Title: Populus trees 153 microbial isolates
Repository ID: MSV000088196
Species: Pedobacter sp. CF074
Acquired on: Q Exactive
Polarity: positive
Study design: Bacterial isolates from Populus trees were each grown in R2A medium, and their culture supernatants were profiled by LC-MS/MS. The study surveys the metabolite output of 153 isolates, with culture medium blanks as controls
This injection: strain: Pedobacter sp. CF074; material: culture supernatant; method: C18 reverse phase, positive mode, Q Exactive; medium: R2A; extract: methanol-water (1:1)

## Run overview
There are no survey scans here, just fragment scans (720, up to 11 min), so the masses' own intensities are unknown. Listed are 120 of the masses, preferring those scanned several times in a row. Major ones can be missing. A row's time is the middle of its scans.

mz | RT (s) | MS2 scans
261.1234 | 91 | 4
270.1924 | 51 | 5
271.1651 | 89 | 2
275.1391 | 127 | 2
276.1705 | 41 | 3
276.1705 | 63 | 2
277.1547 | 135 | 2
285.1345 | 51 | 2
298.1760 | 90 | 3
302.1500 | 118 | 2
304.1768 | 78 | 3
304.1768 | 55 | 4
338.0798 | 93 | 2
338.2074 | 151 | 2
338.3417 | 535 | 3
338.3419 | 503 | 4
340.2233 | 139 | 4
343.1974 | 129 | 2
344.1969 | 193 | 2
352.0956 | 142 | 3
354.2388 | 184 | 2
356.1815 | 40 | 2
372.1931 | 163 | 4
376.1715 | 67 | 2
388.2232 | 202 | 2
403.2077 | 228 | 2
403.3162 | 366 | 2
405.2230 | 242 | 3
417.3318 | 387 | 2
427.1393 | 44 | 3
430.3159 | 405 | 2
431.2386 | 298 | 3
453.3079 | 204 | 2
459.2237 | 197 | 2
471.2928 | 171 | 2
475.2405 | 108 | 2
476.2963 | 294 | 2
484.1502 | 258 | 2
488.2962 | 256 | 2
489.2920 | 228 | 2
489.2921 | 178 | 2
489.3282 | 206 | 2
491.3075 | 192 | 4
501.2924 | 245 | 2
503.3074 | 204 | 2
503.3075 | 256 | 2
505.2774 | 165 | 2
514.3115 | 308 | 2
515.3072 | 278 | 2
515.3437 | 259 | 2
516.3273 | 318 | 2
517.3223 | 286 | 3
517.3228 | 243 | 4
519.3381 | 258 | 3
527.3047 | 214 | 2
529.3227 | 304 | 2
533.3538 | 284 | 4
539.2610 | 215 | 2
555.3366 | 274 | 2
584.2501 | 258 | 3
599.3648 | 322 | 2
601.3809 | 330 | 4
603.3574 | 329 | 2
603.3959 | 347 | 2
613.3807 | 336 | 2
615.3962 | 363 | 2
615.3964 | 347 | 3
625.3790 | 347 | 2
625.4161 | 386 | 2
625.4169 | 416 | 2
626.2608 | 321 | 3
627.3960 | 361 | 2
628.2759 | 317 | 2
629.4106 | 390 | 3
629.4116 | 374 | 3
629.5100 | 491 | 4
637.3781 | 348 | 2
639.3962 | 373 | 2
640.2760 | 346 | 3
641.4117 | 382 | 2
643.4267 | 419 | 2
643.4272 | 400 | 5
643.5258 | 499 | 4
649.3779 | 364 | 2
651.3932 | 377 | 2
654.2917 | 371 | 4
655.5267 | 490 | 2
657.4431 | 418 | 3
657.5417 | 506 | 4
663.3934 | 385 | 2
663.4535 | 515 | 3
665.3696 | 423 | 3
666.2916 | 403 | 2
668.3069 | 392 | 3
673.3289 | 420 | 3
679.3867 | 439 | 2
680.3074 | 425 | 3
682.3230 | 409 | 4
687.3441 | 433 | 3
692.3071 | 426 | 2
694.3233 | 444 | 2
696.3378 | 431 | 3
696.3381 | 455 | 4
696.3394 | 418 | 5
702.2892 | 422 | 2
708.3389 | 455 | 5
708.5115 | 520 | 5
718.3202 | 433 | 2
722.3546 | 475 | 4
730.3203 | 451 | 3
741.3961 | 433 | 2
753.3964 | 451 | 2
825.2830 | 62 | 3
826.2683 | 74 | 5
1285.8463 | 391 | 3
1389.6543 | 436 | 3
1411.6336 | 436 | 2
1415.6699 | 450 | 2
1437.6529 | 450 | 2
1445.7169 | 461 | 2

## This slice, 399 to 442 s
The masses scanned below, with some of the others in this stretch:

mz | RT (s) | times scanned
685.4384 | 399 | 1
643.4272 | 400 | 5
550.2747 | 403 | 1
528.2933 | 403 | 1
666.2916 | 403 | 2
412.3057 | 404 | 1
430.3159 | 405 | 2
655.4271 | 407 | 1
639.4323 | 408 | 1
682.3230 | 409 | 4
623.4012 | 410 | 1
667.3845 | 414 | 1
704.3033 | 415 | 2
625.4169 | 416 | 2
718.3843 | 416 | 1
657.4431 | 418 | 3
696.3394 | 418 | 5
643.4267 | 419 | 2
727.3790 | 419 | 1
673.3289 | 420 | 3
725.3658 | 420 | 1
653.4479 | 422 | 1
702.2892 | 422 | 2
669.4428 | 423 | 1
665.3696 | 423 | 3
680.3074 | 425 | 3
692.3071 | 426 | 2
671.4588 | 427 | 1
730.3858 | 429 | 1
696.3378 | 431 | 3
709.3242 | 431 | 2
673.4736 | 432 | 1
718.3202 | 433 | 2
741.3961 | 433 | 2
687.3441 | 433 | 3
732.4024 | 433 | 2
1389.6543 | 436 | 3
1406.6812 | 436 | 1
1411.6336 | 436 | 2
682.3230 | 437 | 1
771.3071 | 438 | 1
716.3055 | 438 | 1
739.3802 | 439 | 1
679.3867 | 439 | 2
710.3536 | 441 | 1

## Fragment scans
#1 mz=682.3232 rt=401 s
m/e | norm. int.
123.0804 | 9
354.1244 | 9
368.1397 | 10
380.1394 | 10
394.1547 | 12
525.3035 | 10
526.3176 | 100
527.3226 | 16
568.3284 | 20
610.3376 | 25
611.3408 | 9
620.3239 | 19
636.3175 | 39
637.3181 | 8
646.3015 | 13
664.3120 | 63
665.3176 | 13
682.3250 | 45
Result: Best formula C36H42F3N5O5 as [M+H]+; not identified further.
Fragment ions:
  682.3250 C36H43F3N5O5+ precursor
  664.3120 C36H41F3N5O4+
  646.3015 C36H39F3N5O3+
  636.3175 C35H41F3N5O3+
  620.3239 C34H43FN5O5+
  610.3376 C34H43F3N5O2+
  394.1547 C25H20N3O2+
  123.0804 C8H11O+

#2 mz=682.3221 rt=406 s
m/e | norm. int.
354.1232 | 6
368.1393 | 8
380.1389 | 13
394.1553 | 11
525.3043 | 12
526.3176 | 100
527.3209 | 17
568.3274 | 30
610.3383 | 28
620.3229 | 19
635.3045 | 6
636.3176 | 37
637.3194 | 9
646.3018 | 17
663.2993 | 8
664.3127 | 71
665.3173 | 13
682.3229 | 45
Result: Mass differences fit H2O to 664.3127, 2 H2O to 646.3018, CH2O2 to 636.3176. Candidate ion formulas, none certain: C38H47ClF2N3O4+ 0.50. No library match.

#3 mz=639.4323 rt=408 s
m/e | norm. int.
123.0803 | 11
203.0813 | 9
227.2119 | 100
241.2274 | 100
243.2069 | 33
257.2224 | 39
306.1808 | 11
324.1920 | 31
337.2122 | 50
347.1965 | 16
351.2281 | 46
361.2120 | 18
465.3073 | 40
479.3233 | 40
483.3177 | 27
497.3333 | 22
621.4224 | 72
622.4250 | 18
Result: C33H59N4O8+; most likely C33H58N4O8 as [M+H]+. No structure assigned. Estimated probability 0.87.
Fragment ions:
  621.4224 C33H57N4O7+
  497.3333 C25H45N4O6+
  483.3177 C24H43N4O6+
  479.3233 C25H43N4O5+
  465.3073 C24H41N4O5+
  361.2120 C20H29N2O4+
  351.2281 C19H31N2O4+
  347.1965 C19H27N2O4+
  337.2122 C18H29N2O4+
  324.1920 C16H26N3O4+
  306.1808 C16H24N3O3+
  257.2224 C14H29N2O2+
  243.2069 C13H27N2O2+
  241.2274 C14H29N2O+
  227.2119 C13H27N2O+
  203.0813 C11H11N2O2+
  123.0803 C8H11O+

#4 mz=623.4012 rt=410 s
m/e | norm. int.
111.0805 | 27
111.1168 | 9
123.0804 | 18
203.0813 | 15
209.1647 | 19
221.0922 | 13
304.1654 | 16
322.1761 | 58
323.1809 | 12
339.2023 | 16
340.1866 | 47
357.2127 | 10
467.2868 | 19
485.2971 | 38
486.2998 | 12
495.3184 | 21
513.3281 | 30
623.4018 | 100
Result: Best ion formula, uncertain: C32H55N4O8+. Estimated probability 0.56.
Fragment ions:
  623.4018 C32H55N4O8+ precursor
  513.3281 C25H45N4O7+
  495.3184 C25H43N4O6+
  485.2971 C23H41N4O7+
  467.2868 C23H39N4O6+
  357.2127 C16H29N4O5+
  340.1866 C16H26N3O5+
  322.1761 C16H24N3O4+
  304.1654 C16H22N3O3+
  221.0922 C11H13N2O3+
  209.1647 C12H21N2O+
  203.0813 C11H11N2O2+
  123.0804 C8H11O+
  111.1168 C8H15+
  111.0805 C7H11O+

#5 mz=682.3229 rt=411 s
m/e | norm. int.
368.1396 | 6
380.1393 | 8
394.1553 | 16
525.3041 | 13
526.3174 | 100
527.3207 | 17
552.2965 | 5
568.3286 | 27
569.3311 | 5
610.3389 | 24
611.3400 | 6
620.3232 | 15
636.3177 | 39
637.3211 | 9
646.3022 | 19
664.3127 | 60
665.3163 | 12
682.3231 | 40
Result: Ion C36H43F3N5O5+; neutral C36H42F3N5O5, RDBE 17; structure open.
Fragment ions:
  682.3231 C36H43F3N5O5+ precursor
  664.3127 C36H41F3N5O4+
  646.3022 C36H39F3N5O3+
  636.3177 C35H41F3N5O3+
  610.3389 C34H43F3N5O2+

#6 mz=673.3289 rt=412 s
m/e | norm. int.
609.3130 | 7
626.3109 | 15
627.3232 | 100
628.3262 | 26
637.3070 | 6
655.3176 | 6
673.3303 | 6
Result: Formula C39H45FN2O7 ([M+H]+), rings plus double bonds: 18. No structure assigned.
Fragment ions:
  673.3303 C39H46FN2O7+ precursor
  655.3176 C39H44FN2O6+
  637.3070 C39H42FN2O5+
  627.3232 C38H44FN2O5+
  626.3109 C38H44NO7+
  609.3130 C38H42FN2O4+

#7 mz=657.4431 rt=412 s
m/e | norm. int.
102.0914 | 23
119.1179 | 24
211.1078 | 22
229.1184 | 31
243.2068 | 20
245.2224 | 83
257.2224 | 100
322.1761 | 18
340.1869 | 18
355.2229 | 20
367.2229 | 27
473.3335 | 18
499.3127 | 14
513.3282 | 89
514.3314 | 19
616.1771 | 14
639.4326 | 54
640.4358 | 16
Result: C33H61N4O9+; most likely C33H60N4O9 as [M+H]+. No structure assigned. Estimated probability 0.97. Class: Fatty Acyls.
Fragment ions:
  639.4326 C33H59N4O8+
  513.3282 C25H45N4O7+
  499.3127 C24H43N4O7+
  473.3335 C23H45N4O6+
  367.2229 C19H31N2O5+
  355.2229 C18H31N2O5+
  340.1869 C16H26N3O5+
  322.1761 C16H24N3O4+
  257.2224 C14H29N2O2+
  245.2224 C13H29N2O2+
  243.2068 C13H27N2O2+
  229.1184 C10H17N2O4+
  211.1078 C10H15N2O3+
  119.1179 C5H15N2O+
  102.0914 C5H12NO+

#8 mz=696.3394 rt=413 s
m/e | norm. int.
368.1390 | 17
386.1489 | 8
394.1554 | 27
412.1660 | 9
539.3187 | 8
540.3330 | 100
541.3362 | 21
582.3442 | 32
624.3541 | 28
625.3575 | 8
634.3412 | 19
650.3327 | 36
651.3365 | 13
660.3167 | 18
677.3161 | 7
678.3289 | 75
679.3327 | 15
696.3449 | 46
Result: Ion C37H45F3N5O5+; neutral C37H44F3N5O5, RDBE 17; structure open.
Fragment ions:
  696.3449 C37H45F3N5O5+ precursor
  678.3289 C37H43F3N5O4+
  660.3167 C37H41F3N5O3+
  650.3327 C36H43F3N5O3+
  634.3412 C35H45FN5O5+
  624.3541 C35H45F3N5O2+
  368.1390 C23H18N3O2+

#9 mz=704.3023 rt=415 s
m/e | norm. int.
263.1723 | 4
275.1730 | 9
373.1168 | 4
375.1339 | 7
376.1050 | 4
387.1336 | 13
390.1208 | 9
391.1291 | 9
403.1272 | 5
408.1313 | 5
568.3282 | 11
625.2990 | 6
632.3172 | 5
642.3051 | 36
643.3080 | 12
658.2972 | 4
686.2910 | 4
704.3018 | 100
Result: Mass differences fit H2O to 686.2910, CH2O2 to 658.2972. Candidate ion formulas, none certain: C34H46N3O13+ 0.33. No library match.

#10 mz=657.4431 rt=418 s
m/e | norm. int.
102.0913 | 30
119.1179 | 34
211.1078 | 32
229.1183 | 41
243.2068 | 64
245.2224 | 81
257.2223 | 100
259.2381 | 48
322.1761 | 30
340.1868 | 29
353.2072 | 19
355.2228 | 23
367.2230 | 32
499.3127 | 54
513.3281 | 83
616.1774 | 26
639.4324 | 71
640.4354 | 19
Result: C33H61N4O9+; most likely C33H60N4O9 as [M+H]+. No structure assigned. Estimated probability 0.97. Class: Fatty Acyls.
Fragment ions:
  639.4324 C33H59N4O8+
  513.3281 C25H45N4O7+
  499.3127 C24H43N4O7+
  367.2230 C19H31N2O5+
  355.2228 C18H31N2O5+
  353.2072 C18H29N2O5+
  340.1868 C16H26N3O5+
  322.1761 C16H24N3O4+
  259.2381 C14H31N2O2+
  257.2223 C14H29N2O2+
  245.2224 C13H29N2O2+
  243.2068 C13H27N2O2+
  229.1183 C10H17N2O4+
  211.1078 C10H15N2O3+
  119.1179 C5H15N2O+
  102.0913 C5H12NO+

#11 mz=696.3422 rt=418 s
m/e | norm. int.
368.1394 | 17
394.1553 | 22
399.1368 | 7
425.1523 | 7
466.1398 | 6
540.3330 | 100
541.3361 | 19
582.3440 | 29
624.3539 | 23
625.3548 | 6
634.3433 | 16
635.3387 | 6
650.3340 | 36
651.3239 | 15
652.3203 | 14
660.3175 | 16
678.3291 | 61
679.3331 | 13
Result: Ion C36H46F3N7O2P+; neutral C36H45F3N7O2P, RDBE 17; structure open.
Fragment ions:
  651.3239 C34H44F2N7O2P+•
  634.3433 C34H46FN7O2P+

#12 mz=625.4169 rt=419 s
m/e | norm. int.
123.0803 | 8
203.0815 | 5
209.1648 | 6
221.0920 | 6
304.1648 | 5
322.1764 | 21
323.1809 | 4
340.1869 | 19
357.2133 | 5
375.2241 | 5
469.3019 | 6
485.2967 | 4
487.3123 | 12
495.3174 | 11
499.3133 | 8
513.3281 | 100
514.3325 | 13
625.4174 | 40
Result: Best ion formula, uncertain: C32H57N4O8+. Estimated probability 0.72.
Fragment ions:
  625.4174 C32H57N4O8+ precursor
  513.3281 C25H45N4O7+
  499.3133 C24H43N4O7+
  495.3174 C25H43N4O6+
  487.3123 C23H43N4O7+
  485.2967 C23H41N4O7+
  469.3019 C23H41N4O6+
  375.2241 C16H31N4O6+
  357.2133 C16H29N4O5+
  340.1869 C16H26N3O5+
  322.1764 C16H24N3O4+
  304.1648 C16H22N3O3+
  221.0920 C11H13N2O3+
  209.1648 C12H21N2O+
  203.0815 C11H11N2O2+
  123.0803 C8H11O+

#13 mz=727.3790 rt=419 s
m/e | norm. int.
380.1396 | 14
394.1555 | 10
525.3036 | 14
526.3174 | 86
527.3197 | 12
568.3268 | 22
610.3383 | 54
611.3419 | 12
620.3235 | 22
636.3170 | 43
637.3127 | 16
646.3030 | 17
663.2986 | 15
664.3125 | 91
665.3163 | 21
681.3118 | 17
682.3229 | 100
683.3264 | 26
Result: Mass differences fit C2H7N to 682.3229, C3H9NO2 to 636.3170. No formula scored well. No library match.

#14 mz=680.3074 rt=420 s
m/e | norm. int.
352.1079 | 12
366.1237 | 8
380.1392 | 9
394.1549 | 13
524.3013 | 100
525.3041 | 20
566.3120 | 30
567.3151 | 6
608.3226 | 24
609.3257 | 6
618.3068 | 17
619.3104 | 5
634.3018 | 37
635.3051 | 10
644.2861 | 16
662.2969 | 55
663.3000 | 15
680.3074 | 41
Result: The ion is best explained as C37H45F2N3O5P+.
Fragment ions:
  680.3074 C37H45F2N3O5P+ precursor
  662.2969 C37H43F2N3O4P+
  644.2861 C37H41F2N3O3P+
  634.3018 C36H43F2N3O3P+
  352.1079 C22H14N3O2+

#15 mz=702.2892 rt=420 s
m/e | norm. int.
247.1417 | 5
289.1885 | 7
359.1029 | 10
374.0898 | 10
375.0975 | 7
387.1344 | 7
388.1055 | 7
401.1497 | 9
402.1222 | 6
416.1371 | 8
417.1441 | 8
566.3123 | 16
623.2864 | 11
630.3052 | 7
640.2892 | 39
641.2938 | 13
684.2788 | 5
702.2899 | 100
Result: Mass differences fit H2O to 684.2788. No formula scored well. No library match.

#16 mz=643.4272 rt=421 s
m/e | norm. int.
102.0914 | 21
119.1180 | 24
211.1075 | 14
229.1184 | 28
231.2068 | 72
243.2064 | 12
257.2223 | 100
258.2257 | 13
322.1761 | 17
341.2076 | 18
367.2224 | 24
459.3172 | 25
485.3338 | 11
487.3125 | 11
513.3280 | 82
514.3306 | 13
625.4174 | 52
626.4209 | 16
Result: C32H59N4O9+; most likely C32H58N4O9 as [M+H]+. No structure assigned. Estimated probability 0.96. Class: Fatty Acyls.
Fragment ions:
  625.4174 C32H57N4O8+
  513.3280 C25H45N4O7+
  487.3125 C23H43N4O7+
  485.3338 C24H45N4O6+
  459.3172 C22H43N4O6+
  367.2224 C19H31N2O5+
  341.2076 C17H29N2O5+
  322.1761 C16H24N3O4+
  257.2223 C14H29N2O2+
  243.2064 C13H27N2O2+
  231.2068 C12H27N2O2+
  229.1184 C10H17N2O4+
  211.1075 C10H15N2O3+
  119.1180 C5H15N2O+
  102.0914 C5H12NO+

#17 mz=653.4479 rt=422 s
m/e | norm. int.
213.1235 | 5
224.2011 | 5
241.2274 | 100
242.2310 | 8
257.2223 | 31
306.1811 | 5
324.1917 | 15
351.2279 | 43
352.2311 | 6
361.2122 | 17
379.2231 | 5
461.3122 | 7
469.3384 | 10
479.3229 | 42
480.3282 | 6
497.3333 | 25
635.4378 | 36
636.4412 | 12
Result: C34H61N4O8+; most likely C34H60N4O8 as [M+H]+. No structure assigned. Estimated probability 0.87. Class: Fatty Acyls.
Fragment ions:
  635.4378 C34H59N4O7+
  497.3333 C25H45N4O6+
  479.3229 C25H43N4O5+
  469.3384 C24H45N4O5+
  379.2231 C20H31N2O5+
  361.2122 C20H29N2O4+
  351.2279 C19H31N2O4+
  324.1917 C16H26N3O4+
  306.1811 C16H24N3O3+
  257.2223 C14H29N2O2+
  241.2274 C14H29N2O+
  224.2011 C14H26NO+
  213.1235 C10H17N2O3+

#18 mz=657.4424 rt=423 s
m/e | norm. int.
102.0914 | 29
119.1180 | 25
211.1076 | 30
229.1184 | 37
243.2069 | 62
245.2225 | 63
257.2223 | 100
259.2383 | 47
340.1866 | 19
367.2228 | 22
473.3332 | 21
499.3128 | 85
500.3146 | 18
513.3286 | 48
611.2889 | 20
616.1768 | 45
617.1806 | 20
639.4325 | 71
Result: C33H61N4O9+; most likely C33H60N4O9 as [M+H]+. No structure assigned. Estimated probability 0.96. Class: Fatty Acyls.
Fragment ions:
  639.4325 C33H59N4O8+
  513.3286 C25H45N4O7+
  499.3128 C24H43N4O7+
  473.3332 C23H45N4O6+
  367.2228 C19H31N2O5+
  340.1866 C16H26N3O5+
  259.2383 C14H31N2O2+
  257.2223 C14H29N2O2+
  245.2225 C13H29N2O2+
  243.2069 C13H27N2O2+
  229.1184 C10H17N2O4+
  211.1076 C10H15N2O3+
  119.1180 C5H15N2O+
  102.0914 C5H12NO+

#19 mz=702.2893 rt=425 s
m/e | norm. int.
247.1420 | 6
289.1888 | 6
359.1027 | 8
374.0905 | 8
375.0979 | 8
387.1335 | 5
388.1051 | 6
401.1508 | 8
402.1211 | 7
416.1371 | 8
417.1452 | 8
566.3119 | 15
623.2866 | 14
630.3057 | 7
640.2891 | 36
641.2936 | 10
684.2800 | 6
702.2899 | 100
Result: C32H41FN7O10+ fits the precursor's mass; [M+H]+ of C32H40FN7O10. Structure not assigned.
Fragment ions:
  702.2899 C32H41FN7O10+ precursor
  684.2800 C32H39FN7O9+
  640.2891 C31H39FN7O7+
  630.3057 C30H41FN7O7+
  387.1335 C23H19N2O4+
  374.0905 C16H13FN5O5+

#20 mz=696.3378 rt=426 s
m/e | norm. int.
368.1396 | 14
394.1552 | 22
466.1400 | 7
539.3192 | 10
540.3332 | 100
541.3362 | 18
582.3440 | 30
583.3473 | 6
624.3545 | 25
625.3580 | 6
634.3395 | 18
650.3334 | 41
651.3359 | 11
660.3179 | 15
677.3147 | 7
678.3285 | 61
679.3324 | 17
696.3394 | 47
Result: Best formula C37H44F3N5O5 as [M+H]+; not identified further.
Fragment ions:
  696.3394 C37H45F3N5O5+ precursor
  678.3285 C37H43F3N5O4+
  660.3179 C37H41F3N5O3+
  650.3334 C36H43F3N5O3+
  624.3545 C35H45F3N5O2+

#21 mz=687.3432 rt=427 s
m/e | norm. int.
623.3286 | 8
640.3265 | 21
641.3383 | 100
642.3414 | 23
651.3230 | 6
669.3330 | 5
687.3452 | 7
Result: Formula C33H44F2N8O6 ([M+H]+), rings plus double bonds: 15. No structure assigned.
Fragment ions:
  687.3452 C33H45F2N8O6+ precursor
  669.3330 C33H43F2N8O5+
  651.3230 C33H41F2N8O4+
  641.3383 C32H43F2N8O4+
  640.3265 C32H43FN7O6+
  623.3286 C32H41F2N8O3+

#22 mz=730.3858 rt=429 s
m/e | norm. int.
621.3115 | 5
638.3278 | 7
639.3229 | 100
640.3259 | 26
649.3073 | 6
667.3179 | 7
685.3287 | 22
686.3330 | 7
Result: Mass differences fit C2H7N to 685.3287, C3H9NO2 to 639.3229. No formula scored well. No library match.

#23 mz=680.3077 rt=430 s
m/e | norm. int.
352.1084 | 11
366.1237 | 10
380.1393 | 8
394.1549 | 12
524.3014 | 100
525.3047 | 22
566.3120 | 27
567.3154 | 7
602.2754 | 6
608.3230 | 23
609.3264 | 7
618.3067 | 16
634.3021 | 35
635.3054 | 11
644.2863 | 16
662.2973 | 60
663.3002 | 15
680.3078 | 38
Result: C36H44F2N5O4S+ fits the precursor's mass; [M+H]+ of C36H43F2N5O4S. Structure not assigned.
Fragment ions:
  680.3078 C36H44F2N5O4S+ precursor
  662.2973 C36H42F2N5O3S+
  644.2863 C36H40F2N5O2S+
  634.3021 C35H42F2N5O2S+
  618.3067 C35H42F2N5OS+

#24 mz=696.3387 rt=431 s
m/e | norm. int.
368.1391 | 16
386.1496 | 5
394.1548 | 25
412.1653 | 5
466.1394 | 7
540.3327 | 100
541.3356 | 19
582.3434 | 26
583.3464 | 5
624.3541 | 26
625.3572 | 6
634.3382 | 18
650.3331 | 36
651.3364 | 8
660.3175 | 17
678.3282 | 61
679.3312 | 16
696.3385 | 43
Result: The ion is best explained as C40H47FN5O3S+.
Fragment ions:
  696.3385 C40H47FN5O3S+ precursor
  678.3282 C40H45FN5O2S+
  660.3175 C40H43FN5OS+
  650.3331 C39H45FN5OS+
  634.3382 C39H45FN5S+
  624.3541 C38H47FN5S+
  582.3434 C35H44N5O3+
  540.3327 C33H42N5O2+
  466.1394 C28H21FN3OS+
  412.1653 C25H22N3O3+
  394.1548 C25H20N3O2+
  386.1496 C23H20N3O3+
  368.1391 C23H18N3O2+

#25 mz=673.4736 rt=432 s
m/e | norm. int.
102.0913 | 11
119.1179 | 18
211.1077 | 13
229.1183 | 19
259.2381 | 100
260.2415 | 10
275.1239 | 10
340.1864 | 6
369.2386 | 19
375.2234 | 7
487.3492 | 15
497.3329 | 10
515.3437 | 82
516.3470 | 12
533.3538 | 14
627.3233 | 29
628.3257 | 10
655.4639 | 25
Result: Mass differences fit H2O to 655.4639. Low-mass fragments fit 119.1179 C5H15N2O+, 102.0913 C5H12NO+. Candidate ion formulas, none certain: C34H65N4O9+ 0.39. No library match.

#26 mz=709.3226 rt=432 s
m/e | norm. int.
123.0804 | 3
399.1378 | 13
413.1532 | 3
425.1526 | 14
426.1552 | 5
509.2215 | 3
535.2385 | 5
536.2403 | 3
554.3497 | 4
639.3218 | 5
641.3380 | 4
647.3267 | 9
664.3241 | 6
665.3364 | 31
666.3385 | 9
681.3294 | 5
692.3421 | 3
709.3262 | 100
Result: Elutes with scan 21, and the two masses fit one molecule, C33H44F2N8O6, as [M+H]+ there and [M+Na]+ here. Without that clue: Mass differences fit CO to 681.3294. Low-mass fragments fit 123.0804 C8H11O+. No formula scored well. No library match.

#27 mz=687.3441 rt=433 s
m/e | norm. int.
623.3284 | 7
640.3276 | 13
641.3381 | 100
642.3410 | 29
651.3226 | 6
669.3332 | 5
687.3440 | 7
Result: The ion is best explained as C30H46F3N8O7+.
Fragment ions:
  687.3440 C30H46F3N8O7+ precursor
  669.3332 C30H44F3N8O6+
  651.3226 C30H42F3N8O5+
  641.3381 C29H44F3N8O5+
  640.3276 C29H44F2N7O7+
  623.3284 C29H42F3N8O4+

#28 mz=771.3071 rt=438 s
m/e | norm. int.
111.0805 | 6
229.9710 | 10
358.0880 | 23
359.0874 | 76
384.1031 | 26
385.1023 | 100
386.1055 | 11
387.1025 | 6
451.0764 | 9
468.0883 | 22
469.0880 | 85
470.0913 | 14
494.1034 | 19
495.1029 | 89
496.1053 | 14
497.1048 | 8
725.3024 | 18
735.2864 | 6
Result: Mass differences fit CH2O2 to 725.3024. Low-mass fragments fit 111.0805 C7H11O+. No formula scored well. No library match.

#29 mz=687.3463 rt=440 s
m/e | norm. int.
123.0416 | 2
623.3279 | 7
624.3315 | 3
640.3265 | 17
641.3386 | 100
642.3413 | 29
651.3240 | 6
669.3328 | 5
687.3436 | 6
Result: Formula C30H45F3N8O7 ([M+H]+), rings plus double bonds: 11. No structure assigned.
Fragment ions:
  687.3436 C30H46F3N8O7+ precursor
  669.3328 C30H44F3N8O6+
  651.3240 C30H42F3N8O5+
  641.3386 C29H44F3N8O5+
  640.3265 C29H44F2N7O7+
  623.3279 C29H42F3N8O4+

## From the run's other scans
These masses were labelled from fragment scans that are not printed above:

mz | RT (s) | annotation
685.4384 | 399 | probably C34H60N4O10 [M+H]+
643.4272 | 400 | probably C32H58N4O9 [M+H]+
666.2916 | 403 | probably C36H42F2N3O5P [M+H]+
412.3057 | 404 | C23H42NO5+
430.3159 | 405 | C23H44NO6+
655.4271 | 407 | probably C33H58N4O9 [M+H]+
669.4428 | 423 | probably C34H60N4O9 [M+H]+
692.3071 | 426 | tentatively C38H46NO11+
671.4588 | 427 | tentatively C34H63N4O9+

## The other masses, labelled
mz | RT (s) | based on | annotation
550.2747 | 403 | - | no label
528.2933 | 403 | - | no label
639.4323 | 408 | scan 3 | probably C33H58N4O8 [M+H]+
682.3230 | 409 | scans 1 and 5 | probably C36H42F3N5O5 [M+H]+
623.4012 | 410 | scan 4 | tentatively C32H55N4O8+
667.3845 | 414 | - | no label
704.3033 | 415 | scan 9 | no label
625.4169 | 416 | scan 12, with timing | probably [M+H-H2O]+ of the molecule that gives 643.4267 (C32H58N4O9)
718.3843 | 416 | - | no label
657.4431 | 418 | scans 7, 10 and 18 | probably C33H60N4O9 [M+H]+
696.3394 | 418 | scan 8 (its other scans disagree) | C37H45F3N5O5+
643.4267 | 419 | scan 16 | probably C32H58N4O9 [M+H]+
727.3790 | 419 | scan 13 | no label
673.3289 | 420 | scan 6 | probably C39H45FN2O7 [M+H]+
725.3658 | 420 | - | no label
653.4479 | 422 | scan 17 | probably C34H60N4O8 [M+H]+
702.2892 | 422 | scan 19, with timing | probably C32H40FN7O10 [M+H]+, though it may just be [M+Na]+ of the molecule that gives 680.3074 (C36H43F2N5O4S)
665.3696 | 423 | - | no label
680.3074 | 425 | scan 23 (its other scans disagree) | probably C36H43F2N5O4S [M+H]+
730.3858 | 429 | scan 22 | no label
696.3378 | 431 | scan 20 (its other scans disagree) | probably C37H44F3N5O5 [M+H]+
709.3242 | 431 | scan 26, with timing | probably [M+Na]+ of the molecule that gives 687.3441 (C33H44F2N8O6)
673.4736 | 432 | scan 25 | no label
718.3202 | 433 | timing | probably [M+Na]+ of the molecule that gives 696.3378 (C37H44F3N5O5)
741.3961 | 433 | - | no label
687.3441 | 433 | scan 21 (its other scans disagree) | probably C33H44F2N8O6 [M+H]+
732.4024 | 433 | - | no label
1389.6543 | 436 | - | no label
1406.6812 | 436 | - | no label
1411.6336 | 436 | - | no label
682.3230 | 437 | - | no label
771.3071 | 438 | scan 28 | no label
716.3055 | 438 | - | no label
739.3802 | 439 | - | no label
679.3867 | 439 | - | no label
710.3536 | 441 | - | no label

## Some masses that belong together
- At 419 s, 2 masses probably come from one molecule, C32H58N4O9: 643.4267 [M+H]+ and 625.4169 [M+H-H2O]+.
- At 431 s, 2 masses probably come from one molecule, C37H44F3N5O5: 696.3378 [M+H]+ and 718.3202 [M+Na]+.
- At 433 s, 2 masses probably come from one molecule, C33H44F2N8O6: 687.3441 [M+H]+ and 709.3242 [M+Na]+.